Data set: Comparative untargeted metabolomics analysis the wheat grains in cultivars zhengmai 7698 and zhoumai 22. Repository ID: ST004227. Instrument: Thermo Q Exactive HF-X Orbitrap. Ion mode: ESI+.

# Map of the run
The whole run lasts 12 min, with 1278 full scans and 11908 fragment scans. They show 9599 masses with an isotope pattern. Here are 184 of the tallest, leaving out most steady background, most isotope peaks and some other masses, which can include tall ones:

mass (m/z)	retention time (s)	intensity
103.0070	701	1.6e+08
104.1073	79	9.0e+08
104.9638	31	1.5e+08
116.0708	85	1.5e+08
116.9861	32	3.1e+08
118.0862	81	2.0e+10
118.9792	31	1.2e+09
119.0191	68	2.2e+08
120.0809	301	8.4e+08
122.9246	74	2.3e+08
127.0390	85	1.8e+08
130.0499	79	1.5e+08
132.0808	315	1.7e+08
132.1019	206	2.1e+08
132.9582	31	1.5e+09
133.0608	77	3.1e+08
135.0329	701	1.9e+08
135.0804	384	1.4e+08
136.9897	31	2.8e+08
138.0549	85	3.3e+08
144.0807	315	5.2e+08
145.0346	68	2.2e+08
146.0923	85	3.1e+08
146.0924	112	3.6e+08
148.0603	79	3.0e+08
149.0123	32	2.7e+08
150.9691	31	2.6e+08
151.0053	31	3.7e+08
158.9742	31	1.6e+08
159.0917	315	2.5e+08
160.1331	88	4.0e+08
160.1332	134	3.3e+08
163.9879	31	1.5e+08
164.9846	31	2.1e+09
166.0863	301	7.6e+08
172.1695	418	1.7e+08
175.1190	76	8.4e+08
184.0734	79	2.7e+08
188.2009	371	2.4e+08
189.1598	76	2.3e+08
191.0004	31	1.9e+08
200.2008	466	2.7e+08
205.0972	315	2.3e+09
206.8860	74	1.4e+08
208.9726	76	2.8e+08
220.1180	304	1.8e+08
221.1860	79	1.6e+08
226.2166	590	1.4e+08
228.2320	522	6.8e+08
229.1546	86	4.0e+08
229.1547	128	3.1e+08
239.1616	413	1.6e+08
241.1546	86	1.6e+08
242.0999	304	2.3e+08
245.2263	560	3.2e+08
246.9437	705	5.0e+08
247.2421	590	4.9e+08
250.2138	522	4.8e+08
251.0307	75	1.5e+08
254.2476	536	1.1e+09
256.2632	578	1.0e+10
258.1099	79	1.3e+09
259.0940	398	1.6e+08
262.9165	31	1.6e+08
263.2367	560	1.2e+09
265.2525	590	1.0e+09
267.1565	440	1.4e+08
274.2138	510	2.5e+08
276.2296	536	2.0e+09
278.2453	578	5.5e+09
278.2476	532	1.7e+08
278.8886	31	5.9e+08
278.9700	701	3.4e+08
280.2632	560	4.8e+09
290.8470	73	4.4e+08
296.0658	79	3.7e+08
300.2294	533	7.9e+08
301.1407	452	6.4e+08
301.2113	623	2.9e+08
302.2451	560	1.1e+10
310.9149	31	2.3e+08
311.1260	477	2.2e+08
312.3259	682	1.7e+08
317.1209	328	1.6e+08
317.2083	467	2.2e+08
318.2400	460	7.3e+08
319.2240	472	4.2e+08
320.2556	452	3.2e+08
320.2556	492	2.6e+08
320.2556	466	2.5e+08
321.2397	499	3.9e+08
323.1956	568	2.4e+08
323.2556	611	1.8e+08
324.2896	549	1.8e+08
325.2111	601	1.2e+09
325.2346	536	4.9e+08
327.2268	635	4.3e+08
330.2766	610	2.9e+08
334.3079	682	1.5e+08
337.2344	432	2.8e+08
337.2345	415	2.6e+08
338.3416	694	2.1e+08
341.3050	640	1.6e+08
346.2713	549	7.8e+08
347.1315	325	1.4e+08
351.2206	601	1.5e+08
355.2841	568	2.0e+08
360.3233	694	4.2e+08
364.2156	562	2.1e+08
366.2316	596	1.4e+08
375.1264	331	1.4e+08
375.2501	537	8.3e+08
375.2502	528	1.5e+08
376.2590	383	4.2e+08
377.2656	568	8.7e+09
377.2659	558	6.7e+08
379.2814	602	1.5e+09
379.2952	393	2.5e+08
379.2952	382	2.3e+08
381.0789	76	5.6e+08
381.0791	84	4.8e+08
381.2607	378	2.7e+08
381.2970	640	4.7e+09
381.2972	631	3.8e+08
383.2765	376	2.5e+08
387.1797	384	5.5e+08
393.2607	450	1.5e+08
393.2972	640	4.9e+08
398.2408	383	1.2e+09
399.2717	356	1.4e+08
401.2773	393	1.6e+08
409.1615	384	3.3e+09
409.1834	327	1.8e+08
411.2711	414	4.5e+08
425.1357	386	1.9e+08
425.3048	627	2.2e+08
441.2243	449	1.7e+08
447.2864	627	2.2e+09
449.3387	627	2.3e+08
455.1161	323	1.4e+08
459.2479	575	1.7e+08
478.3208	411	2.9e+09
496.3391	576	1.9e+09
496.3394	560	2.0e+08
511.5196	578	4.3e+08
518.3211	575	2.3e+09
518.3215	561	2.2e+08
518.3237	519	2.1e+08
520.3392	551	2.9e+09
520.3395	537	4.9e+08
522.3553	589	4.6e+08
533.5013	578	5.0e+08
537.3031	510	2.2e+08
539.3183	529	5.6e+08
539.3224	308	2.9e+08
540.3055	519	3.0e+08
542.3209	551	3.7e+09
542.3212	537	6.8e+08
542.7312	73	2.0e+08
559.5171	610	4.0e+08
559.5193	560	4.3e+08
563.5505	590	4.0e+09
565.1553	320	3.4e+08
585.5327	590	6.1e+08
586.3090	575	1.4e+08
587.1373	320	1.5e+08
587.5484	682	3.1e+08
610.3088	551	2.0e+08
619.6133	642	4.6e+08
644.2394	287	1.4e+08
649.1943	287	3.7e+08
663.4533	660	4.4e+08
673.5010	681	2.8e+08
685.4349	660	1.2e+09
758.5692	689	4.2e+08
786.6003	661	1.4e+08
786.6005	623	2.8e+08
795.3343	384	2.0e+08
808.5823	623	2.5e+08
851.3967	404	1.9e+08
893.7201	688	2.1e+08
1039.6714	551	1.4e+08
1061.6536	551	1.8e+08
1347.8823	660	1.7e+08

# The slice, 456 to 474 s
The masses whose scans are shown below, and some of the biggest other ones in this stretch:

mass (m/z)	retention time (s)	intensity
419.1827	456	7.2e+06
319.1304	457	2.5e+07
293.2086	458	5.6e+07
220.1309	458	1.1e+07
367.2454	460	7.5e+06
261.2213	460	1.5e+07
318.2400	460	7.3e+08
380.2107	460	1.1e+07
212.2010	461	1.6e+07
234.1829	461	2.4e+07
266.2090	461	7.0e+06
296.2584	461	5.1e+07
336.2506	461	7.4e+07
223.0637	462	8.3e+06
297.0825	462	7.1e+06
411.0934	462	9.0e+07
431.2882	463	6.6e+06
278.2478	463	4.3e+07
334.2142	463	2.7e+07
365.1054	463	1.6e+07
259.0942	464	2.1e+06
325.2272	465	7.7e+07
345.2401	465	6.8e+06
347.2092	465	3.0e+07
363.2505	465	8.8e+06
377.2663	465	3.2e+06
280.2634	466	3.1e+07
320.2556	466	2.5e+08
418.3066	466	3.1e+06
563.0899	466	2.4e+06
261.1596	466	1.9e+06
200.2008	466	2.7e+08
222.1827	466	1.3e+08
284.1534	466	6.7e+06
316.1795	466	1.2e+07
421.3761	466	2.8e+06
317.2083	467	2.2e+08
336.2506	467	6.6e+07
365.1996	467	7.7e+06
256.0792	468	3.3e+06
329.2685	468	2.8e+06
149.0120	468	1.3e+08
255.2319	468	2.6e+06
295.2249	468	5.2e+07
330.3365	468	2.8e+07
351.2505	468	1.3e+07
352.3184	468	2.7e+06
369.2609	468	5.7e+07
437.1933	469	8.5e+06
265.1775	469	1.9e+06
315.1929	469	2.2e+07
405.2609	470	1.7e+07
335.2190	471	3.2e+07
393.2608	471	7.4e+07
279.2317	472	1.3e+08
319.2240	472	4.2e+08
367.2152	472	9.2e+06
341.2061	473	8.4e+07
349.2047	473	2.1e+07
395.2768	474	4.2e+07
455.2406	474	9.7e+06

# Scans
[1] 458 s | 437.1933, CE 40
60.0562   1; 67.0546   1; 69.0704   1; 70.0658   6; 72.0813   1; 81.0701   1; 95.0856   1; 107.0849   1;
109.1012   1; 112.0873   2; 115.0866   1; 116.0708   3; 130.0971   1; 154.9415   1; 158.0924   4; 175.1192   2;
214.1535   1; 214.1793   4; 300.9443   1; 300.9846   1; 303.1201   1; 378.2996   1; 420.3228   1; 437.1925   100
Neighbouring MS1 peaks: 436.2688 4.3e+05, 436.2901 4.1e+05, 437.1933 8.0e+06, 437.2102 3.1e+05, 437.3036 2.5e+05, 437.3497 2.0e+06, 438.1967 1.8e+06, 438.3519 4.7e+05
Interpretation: Tentative formulas, best first: C22H25N6O4+, score 0.38. Low-mass fragments fit 158.0924 C6H12N3O2+, 116.0708 C5H10NO2+, 115.0866 C5H11N2O+, 112.0873 C5H10N3+, 109.1012 C8H13+, 95.0856 C7H11+, 81.0701 C6H9+, 72.0813 C4H10N+, 70.0658 C4H8N+, 69.0704 C5H9+, 67.0546 C5H7+. Often a marker: 70.0658 (proline immonium); isomers are possible.

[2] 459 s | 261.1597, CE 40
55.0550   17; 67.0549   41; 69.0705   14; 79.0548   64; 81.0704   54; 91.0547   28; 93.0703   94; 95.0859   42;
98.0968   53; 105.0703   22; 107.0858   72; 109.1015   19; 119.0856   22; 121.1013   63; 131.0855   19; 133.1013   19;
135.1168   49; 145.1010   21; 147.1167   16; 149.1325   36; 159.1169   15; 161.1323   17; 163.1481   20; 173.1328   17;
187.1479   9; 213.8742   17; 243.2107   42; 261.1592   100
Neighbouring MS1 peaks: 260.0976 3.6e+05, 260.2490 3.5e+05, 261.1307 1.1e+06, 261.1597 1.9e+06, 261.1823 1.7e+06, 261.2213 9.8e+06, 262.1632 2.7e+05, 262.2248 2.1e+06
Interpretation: Ion C15H21N2O2+, likely [M+H]+ of C15H20N2O2; structure open. Confidence 0.75. The spectrum may be mixed.
Fragment ions: 261.1592 precursor; 187.1479 C14H19+ loss of CH2N2O2; 173.1328 C13H17+ loss of C2H4N2O2; 163.1481 C12H19+ loss of C3H2N2O2; 161.1323 C12H17+; 159.1169 C12H15+; 149.1325 C11H17+; 147.1167 C11H15+; 145.1010 C11H13+; 135.1168 C10H15+; 133.1013 C10H13+; 131.0855 C10H11+; 121.1013 C9H13+; 119.0856 C9H11+; 109.1015 C8H13+; 107.0858 C8H11+; 105.0703 C8H9+; 98.0968 C6H12N+; 95.0859 C7H11+; 93.0703 C7H9+; 91.0547 C7H7+; 81.0704 C6H9+; 79.0548 C6H7+; 69.0705 C5H9+; 67.0549 C5H7+; 55.0550 C4H7+

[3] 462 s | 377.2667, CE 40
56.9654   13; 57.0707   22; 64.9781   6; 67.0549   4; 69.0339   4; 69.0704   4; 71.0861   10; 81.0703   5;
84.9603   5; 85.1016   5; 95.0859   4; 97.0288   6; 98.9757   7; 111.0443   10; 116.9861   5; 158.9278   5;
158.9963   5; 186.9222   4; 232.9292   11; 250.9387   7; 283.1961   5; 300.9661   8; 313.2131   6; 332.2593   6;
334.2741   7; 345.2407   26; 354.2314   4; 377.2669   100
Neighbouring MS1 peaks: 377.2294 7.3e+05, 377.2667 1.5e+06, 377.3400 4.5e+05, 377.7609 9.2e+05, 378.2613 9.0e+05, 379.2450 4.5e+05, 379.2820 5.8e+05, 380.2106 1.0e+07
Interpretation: Precursor loses CH4O to 345.2407. Low-mass fragments fit 111.0443 C6H7O2+, 97.0288 C5H5O2+, 95.0859 C7H11+, 85.1016 C6H13+, 81.0703 C6H9+, 71.0861 C5H11+, 69.0704 C5H9+, 69.0339 C4H5O+, 67.0549 C5H7+. The spectrum may be mixed.

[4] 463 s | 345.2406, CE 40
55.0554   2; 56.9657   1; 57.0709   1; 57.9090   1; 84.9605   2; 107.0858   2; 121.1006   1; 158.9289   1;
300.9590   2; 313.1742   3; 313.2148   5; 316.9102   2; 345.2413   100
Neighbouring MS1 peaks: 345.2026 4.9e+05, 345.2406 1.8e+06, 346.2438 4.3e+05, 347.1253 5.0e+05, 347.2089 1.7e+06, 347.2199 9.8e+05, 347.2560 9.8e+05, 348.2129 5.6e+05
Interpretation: Precursor loses CH4O to 313.2148. Low-mass fragments fit 107.0858 C8H11+.

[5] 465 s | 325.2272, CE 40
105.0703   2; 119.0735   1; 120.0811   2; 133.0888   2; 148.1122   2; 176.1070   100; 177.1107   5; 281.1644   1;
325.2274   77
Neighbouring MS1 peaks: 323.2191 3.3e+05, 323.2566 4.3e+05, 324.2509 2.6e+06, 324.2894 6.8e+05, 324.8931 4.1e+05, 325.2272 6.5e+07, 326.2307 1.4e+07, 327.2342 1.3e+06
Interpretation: The ion is C21H29N2O+. Confidence 0.93. Class: Benzene and substituted derivatives.
Fragment ions: 325.2274 precursor; 176.1070 C11H14NO+

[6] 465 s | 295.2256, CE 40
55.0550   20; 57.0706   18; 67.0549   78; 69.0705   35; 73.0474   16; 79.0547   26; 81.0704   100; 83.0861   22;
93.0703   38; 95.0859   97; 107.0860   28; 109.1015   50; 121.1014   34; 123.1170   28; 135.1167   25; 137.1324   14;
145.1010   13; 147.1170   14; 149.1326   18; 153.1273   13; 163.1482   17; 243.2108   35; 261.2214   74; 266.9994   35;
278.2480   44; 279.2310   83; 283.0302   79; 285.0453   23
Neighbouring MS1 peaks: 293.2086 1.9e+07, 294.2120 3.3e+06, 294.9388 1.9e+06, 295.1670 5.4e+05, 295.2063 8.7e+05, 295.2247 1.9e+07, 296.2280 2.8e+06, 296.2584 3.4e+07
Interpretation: The ion is C18H31O3+. Confidence 1.00.
Fragment ions: 163.1482 C12H19+; 153.1273 C10H17O+; 149.1326 C11H17+; 147.1170 C11H15+; 145.1010 C11H13+; 137.1324 C10H17+; 135.1167 C10H15+; 123.1170 C9H15+; 121.1014 C9H13+; 109.1015 C8H13+; 107.0860 C8H11+; 95.0859 C7H11+; 93.0703 C7H9+; 83.0861 C6H11+; 81.0704 C6H9+; 79.0547 C6H7+; 69.0705 C5H9+; 67.0549 C5H7+; 57.0706 C4H9+; 55.0550 C4H7+

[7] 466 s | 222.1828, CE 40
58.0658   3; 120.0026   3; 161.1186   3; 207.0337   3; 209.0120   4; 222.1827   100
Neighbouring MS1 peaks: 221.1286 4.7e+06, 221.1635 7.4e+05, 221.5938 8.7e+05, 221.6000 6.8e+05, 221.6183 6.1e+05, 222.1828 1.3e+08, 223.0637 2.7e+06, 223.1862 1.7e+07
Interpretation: The ion is C12H25NNaO+. Another ion of the same compound would help confirm this.

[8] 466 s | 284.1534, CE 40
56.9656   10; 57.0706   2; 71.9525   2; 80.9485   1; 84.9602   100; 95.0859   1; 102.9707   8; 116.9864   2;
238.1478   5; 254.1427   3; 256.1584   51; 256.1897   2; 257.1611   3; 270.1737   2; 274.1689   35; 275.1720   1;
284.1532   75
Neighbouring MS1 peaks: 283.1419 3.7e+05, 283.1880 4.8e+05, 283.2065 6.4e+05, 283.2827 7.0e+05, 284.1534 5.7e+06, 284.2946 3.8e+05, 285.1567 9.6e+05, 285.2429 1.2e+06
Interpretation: Probably not a sample metabolite as such: calcium adduct ion, CaC13H26NO3+. Confidence 0.69.

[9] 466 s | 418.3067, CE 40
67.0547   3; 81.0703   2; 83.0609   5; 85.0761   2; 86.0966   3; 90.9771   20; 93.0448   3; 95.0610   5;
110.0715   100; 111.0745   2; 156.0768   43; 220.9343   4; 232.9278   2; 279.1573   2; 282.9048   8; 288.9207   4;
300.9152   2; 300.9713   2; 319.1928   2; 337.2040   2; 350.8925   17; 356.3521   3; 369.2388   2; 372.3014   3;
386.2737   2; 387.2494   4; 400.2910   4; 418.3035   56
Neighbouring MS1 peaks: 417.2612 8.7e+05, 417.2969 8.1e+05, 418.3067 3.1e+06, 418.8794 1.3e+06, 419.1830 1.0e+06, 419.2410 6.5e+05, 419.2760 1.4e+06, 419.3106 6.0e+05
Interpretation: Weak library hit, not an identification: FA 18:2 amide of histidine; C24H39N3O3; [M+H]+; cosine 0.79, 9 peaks. Tentative formulas, best first: C24H40N3O3+, score 0.87. The first would be C24H39N3O3 as [M+H]+. Under C24H40N3O3+: assigned product ions: 156.0768 C6H10N3O2+, 110.0715 C5H8N3+, 95.0610 C5H7N2+, 83.0609 C4H7N2+.

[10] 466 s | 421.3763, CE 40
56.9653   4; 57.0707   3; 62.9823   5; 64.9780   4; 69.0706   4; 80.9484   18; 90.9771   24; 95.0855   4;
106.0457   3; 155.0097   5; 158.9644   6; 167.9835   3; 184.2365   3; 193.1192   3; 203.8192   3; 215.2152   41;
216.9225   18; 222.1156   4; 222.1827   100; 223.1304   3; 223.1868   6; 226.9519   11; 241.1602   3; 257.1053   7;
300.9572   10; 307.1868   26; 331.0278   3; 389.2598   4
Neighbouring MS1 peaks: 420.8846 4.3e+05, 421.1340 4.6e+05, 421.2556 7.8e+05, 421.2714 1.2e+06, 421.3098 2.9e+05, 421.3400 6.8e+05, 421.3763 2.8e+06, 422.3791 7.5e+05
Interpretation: Comes out with scan 7, and the two masses fit one molecule, C12H25NO, as [M+Na]+ there and [2M+Na]+ here. The ion is then C24H50N2NaO2+.

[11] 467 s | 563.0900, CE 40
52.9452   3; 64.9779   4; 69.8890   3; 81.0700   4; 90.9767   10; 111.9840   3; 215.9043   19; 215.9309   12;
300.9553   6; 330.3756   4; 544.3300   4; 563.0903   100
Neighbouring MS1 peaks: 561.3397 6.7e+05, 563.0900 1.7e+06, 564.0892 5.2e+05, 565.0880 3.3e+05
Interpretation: Reads as inorganic or metal-containing ion. Confidence 0.65.

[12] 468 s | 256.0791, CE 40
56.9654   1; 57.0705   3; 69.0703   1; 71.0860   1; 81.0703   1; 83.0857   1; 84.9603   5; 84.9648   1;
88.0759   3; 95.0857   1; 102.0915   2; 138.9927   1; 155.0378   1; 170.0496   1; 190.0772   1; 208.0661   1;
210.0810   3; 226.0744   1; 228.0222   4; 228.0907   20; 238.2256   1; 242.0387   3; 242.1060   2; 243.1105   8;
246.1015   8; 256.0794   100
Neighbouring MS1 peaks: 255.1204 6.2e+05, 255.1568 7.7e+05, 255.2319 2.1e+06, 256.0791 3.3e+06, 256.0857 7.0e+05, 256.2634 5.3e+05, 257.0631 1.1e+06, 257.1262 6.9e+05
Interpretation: Low-mass fragments fit 102.0915 C5H12NO+, 88.0759 C4H10NO+, 71.0860 C5H11+, 69.0703 C5H9+, 57.0705 C4H9+.

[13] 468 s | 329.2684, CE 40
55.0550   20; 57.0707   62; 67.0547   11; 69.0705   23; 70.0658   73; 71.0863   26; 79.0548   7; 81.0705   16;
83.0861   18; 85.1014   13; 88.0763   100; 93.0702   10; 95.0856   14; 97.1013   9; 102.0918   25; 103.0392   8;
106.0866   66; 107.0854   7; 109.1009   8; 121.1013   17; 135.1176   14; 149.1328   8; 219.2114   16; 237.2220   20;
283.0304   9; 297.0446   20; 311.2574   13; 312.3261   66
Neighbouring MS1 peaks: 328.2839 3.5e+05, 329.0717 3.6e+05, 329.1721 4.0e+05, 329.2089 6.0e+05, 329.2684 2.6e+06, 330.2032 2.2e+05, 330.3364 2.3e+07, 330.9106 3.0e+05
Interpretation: Low-mass fragments fit 121.1013 C9H13+, 107.0854 C8H11+, 106.0866 C4H12NO2+, 103.0392 C4H7O3+, 102.0918 C5H12NO+, 97.1013 C7H13+, 95.0856 C7H11+, 93.0702 C7H9+, 88.0763 C4H10NO+, 85.1014 C6H13+, 83.0861 C6H11+, 81.0705 C6H9+, 79.0548 C6H7+, 71.0863 C5H11+, 70.0658 C4H8N+, 69.0705 C5H9+, 67.0547 C5H7+. Often a marker: 70.0658 (proline immonium); isomers are possible.

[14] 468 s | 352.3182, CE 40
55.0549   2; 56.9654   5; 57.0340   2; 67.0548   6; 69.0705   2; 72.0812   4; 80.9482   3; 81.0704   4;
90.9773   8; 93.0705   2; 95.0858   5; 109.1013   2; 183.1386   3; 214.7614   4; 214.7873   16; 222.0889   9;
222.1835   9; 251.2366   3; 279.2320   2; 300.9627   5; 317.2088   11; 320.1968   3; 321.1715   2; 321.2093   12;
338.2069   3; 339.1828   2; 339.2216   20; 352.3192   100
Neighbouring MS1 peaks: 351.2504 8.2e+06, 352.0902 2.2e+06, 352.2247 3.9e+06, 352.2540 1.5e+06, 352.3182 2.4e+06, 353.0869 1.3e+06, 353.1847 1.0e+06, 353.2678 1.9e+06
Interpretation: The ion is C20H43NNaO2+. Another ion of the same compound would help confirm this. The spectrum may be mixed.

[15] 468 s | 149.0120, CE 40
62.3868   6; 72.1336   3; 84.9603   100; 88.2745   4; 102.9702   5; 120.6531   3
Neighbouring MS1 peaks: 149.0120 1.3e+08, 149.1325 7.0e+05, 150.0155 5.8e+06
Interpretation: Probably not a sample metabolite as such: calcium adduct ion, CaC3H9O4+. Confidence 0.96.

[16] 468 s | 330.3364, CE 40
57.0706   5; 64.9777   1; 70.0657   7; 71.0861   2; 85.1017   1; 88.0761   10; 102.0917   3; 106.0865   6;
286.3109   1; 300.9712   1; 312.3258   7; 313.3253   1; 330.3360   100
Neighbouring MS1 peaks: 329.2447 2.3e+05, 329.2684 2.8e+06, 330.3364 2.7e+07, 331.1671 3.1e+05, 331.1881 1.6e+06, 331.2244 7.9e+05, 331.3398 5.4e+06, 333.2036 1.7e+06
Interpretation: The ion is C20H44NO2+. Confidence 1.00.
Fragment ions: 330.3360 precursor; 286.3109 C18H40NO+ loss of C2H4O; 85.1017 C6H13+; 71.0861 C5H11+; 57.0706 C4H9+

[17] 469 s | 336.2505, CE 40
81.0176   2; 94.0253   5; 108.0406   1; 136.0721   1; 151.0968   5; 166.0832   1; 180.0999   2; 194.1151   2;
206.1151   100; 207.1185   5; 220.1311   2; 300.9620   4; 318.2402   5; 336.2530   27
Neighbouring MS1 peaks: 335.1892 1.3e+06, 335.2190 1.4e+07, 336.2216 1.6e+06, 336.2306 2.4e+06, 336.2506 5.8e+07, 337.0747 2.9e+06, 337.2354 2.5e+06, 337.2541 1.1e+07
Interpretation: Best ion formula, uncertain: C18H35NNaO3+. Another ion of the same compound would help confirm this. Confidence 0.85.
Fragment ions: 336.2530 precursor; 318.2402 C18H33NNaO2+ loss of H2O; 206.1151 C10H17NNaO2+

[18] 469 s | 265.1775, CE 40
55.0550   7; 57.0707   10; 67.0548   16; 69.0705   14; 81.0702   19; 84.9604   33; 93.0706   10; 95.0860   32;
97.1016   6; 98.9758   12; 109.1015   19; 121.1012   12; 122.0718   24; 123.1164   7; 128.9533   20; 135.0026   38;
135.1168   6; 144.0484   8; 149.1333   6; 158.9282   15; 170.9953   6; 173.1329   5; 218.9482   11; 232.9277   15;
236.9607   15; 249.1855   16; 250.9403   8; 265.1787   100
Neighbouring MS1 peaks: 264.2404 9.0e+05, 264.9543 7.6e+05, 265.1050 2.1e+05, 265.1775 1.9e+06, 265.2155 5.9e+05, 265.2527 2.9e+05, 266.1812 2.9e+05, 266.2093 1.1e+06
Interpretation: Best ion formula, uncertain: C14H26NaO3+.

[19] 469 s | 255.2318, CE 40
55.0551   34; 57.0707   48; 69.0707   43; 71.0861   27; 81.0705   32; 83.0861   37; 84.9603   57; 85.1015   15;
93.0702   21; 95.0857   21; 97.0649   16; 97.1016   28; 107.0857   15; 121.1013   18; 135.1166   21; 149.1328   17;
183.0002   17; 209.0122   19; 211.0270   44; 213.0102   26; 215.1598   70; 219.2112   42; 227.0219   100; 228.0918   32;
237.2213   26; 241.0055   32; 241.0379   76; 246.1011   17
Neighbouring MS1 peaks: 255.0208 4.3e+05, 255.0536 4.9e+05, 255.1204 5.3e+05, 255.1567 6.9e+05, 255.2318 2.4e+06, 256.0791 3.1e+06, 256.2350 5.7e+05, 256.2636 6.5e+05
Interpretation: The ion is C16H31O2+. The spectrum may be mixed.

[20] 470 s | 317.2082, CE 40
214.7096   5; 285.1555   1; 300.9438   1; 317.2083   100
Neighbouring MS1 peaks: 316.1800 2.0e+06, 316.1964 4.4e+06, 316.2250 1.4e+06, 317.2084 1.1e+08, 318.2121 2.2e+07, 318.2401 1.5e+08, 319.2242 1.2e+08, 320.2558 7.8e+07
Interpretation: The ion is C18H30NaO3+. Another ion of the same compound would help confirm this.

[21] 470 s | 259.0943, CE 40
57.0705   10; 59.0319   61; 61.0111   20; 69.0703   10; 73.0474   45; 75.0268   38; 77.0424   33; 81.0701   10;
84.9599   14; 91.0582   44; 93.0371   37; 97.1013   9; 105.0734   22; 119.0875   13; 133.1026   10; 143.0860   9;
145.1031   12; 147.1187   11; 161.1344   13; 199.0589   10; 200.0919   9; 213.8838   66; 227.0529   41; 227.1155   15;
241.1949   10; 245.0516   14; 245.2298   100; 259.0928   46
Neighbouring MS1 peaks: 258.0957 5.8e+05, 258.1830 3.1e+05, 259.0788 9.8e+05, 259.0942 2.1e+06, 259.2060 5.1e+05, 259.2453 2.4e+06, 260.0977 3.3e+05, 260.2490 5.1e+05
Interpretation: Low-mass fragments fit 143.0860 C11H11+, 97.1013 C7H13+, 81.0701 C6H9+, 69.0703 C5H9+, 57.0705 C4H9+. The spectrum may be mixed.

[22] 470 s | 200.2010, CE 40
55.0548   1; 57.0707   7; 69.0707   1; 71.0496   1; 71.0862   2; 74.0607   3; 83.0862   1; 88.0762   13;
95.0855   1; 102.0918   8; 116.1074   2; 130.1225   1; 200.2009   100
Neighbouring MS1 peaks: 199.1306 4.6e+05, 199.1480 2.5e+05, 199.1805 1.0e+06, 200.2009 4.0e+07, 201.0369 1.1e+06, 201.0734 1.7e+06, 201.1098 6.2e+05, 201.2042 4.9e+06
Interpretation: Appears at about the same time as scan 7, and together they fit one molecule, C12H25NO, as [M+Na]+ there and [M+H]+ here. [M+H]+ of C12H25NO; probably Dodecanamide, CCCCCCCCCCCC(N)=O or a near isomer. Confidence 0.76. Class: Fatty Acyls.
Fragment ions: 200.2009 precursor; 130.1225 C7H16NO+ loss of C5H10; 116.1074 C6H14NO+ loss of C6H12; 102.0918 C5H12NO+ loss of C7H14; 95.0855 C7H11+; 88.0762 C4H10NO+; 83.0862 C6H11+; 74.0607 C3H8NO+; 71.0862 C5H11+; 71.0496 C4H7O+; 69.0707 C5H9+; 57.0707 C4H9+; 55.0548 C4H7+

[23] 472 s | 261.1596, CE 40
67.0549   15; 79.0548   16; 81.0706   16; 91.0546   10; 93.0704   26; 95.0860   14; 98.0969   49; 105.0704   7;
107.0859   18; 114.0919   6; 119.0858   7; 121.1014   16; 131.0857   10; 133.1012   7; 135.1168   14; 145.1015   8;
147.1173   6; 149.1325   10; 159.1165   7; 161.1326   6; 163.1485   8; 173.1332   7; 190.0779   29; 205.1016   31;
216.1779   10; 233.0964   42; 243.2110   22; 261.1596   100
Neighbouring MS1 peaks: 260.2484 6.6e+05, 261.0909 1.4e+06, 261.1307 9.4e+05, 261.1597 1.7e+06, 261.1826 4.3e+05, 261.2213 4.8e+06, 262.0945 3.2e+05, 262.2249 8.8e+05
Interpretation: Ion C15H21N2O2+, likely [M+H]+ of C15H20N2O2; structure open. This scan alone may not settle the call. Confidence 0.72. The spectrum may be mixed.
Fragment ions: 261.1596 precursor; 173.1332 C13H17+ loss of C2H4N2O2; 163.1485 C12H19+ loss of C3H2N2O2; 161.1326 C12H17+; 159.1165 C12H15+; 149.1325 C11H17+; 147.1173 C11H15+; 145.1015 C11H13+; 135.1168 C10H15+; 133.1012 C10H13+; 131.0857 C10H11+; 121.1014 C9H13+; 119.0858 C9H11+; 114.0919 C6H12NO+; 107.0859 C8H11+; 105.0704 C8H9+; 98.0969 C6H12N+; 95.0860 C7H11+; 93.0704 C7H9+; 91.0546 C7H7+; 81.0706 C6H9+; 79.0548 C6H7+; 67.0549 C5H7+

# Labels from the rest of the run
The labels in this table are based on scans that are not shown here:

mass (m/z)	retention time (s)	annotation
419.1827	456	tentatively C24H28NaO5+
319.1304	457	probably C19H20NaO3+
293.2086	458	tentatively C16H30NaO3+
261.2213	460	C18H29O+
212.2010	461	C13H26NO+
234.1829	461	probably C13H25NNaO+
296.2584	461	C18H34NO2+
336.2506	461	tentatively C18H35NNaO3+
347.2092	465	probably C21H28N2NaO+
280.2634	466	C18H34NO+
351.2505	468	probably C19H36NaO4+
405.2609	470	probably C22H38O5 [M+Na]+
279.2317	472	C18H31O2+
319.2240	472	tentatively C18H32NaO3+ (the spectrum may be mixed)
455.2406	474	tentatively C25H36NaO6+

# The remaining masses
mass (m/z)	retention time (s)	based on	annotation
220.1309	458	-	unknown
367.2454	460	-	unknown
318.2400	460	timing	probably [M+Na]+ of the molecule that gives 296.2584 (C18H33NO2)
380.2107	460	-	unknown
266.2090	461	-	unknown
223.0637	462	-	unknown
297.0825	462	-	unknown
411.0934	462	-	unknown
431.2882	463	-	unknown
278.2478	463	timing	probably [M+H-H2O]+ of the molecule that gives 296.2584 (C18H33NO2)
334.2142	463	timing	probably [M+K]+ of the molecule that gives 296.2584 (C18H33NO2)
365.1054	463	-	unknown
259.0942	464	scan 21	unknown
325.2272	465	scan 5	C21H29N2O+
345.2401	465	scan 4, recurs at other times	unknown (perhaps background, or a peak's tail)
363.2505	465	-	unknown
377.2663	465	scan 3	unknown
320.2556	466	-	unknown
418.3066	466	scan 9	unknown
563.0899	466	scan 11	probably an inorganic or metal-containing ion
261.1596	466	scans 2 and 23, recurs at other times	probably C15H20N2O2 [M+H]+ (the spectrum may be mixed) (perhaps background, or a peak's tail)
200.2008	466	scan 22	likely Dodecanamide or an isomer, C12H25NO [M+H]+, usually a lab contaminant
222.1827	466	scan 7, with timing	probably [M+Na]+ of the molecule that gives 200.2008 (likely Dodecanamide or an isomer), usually a lab contaminant
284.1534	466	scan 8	probably a calcium adduct ion
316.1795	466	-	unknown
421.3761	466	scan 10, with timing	probably [2M+Na]+ of the molecule that gives 200.2008 (likely Dodecanamide or an isomer), usually a lab contaminant
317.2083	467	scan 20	probably C18H30NaO3+
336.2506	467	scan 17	tentatively C18H35NNaO3+
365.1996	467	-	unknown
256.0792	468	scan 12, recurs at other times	unknown (perhaps background, or a peak's tail)
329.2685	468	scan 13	unknown
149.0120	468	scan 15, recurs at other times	probably a calcium adduct ion (perhaps background, or a peak's tail)
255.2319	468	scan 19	probably C16H31O2+ (the spectrum may be mixed)
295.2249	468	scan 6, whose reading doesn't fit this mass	unknown
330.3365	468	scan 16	C20H44NO2+
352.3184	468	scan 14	probably C20H43NNaO2+ (the spectrum may be mixed)
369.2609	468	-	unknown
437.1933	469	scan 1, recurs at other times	unknown (perhaps background, or a peak's tail)
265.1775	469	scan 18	tentatively C14H26NaO3+
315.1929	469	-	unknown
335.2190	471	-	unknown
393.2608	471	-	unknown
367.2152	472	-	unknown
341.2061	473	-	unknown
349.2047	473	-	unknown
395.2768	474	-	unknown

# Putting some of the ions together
- At 461 s, 4 masses probably come from one molecule, C18H33NO2: 296.2584 [M+H]+, 318.2400 [M+Na]+, 334.2142 [M+K]+ and 278.2478 [M+H-H2O]+.
- At 466 s, 3 masses probably come from one molecule, likely Dodecanamide or an isomer (C12H25NO), usually a lab contaminant: 200.2008 [M+H]+, 222.1827 [M+Na]+ and 421.3761 [2M+Na]+.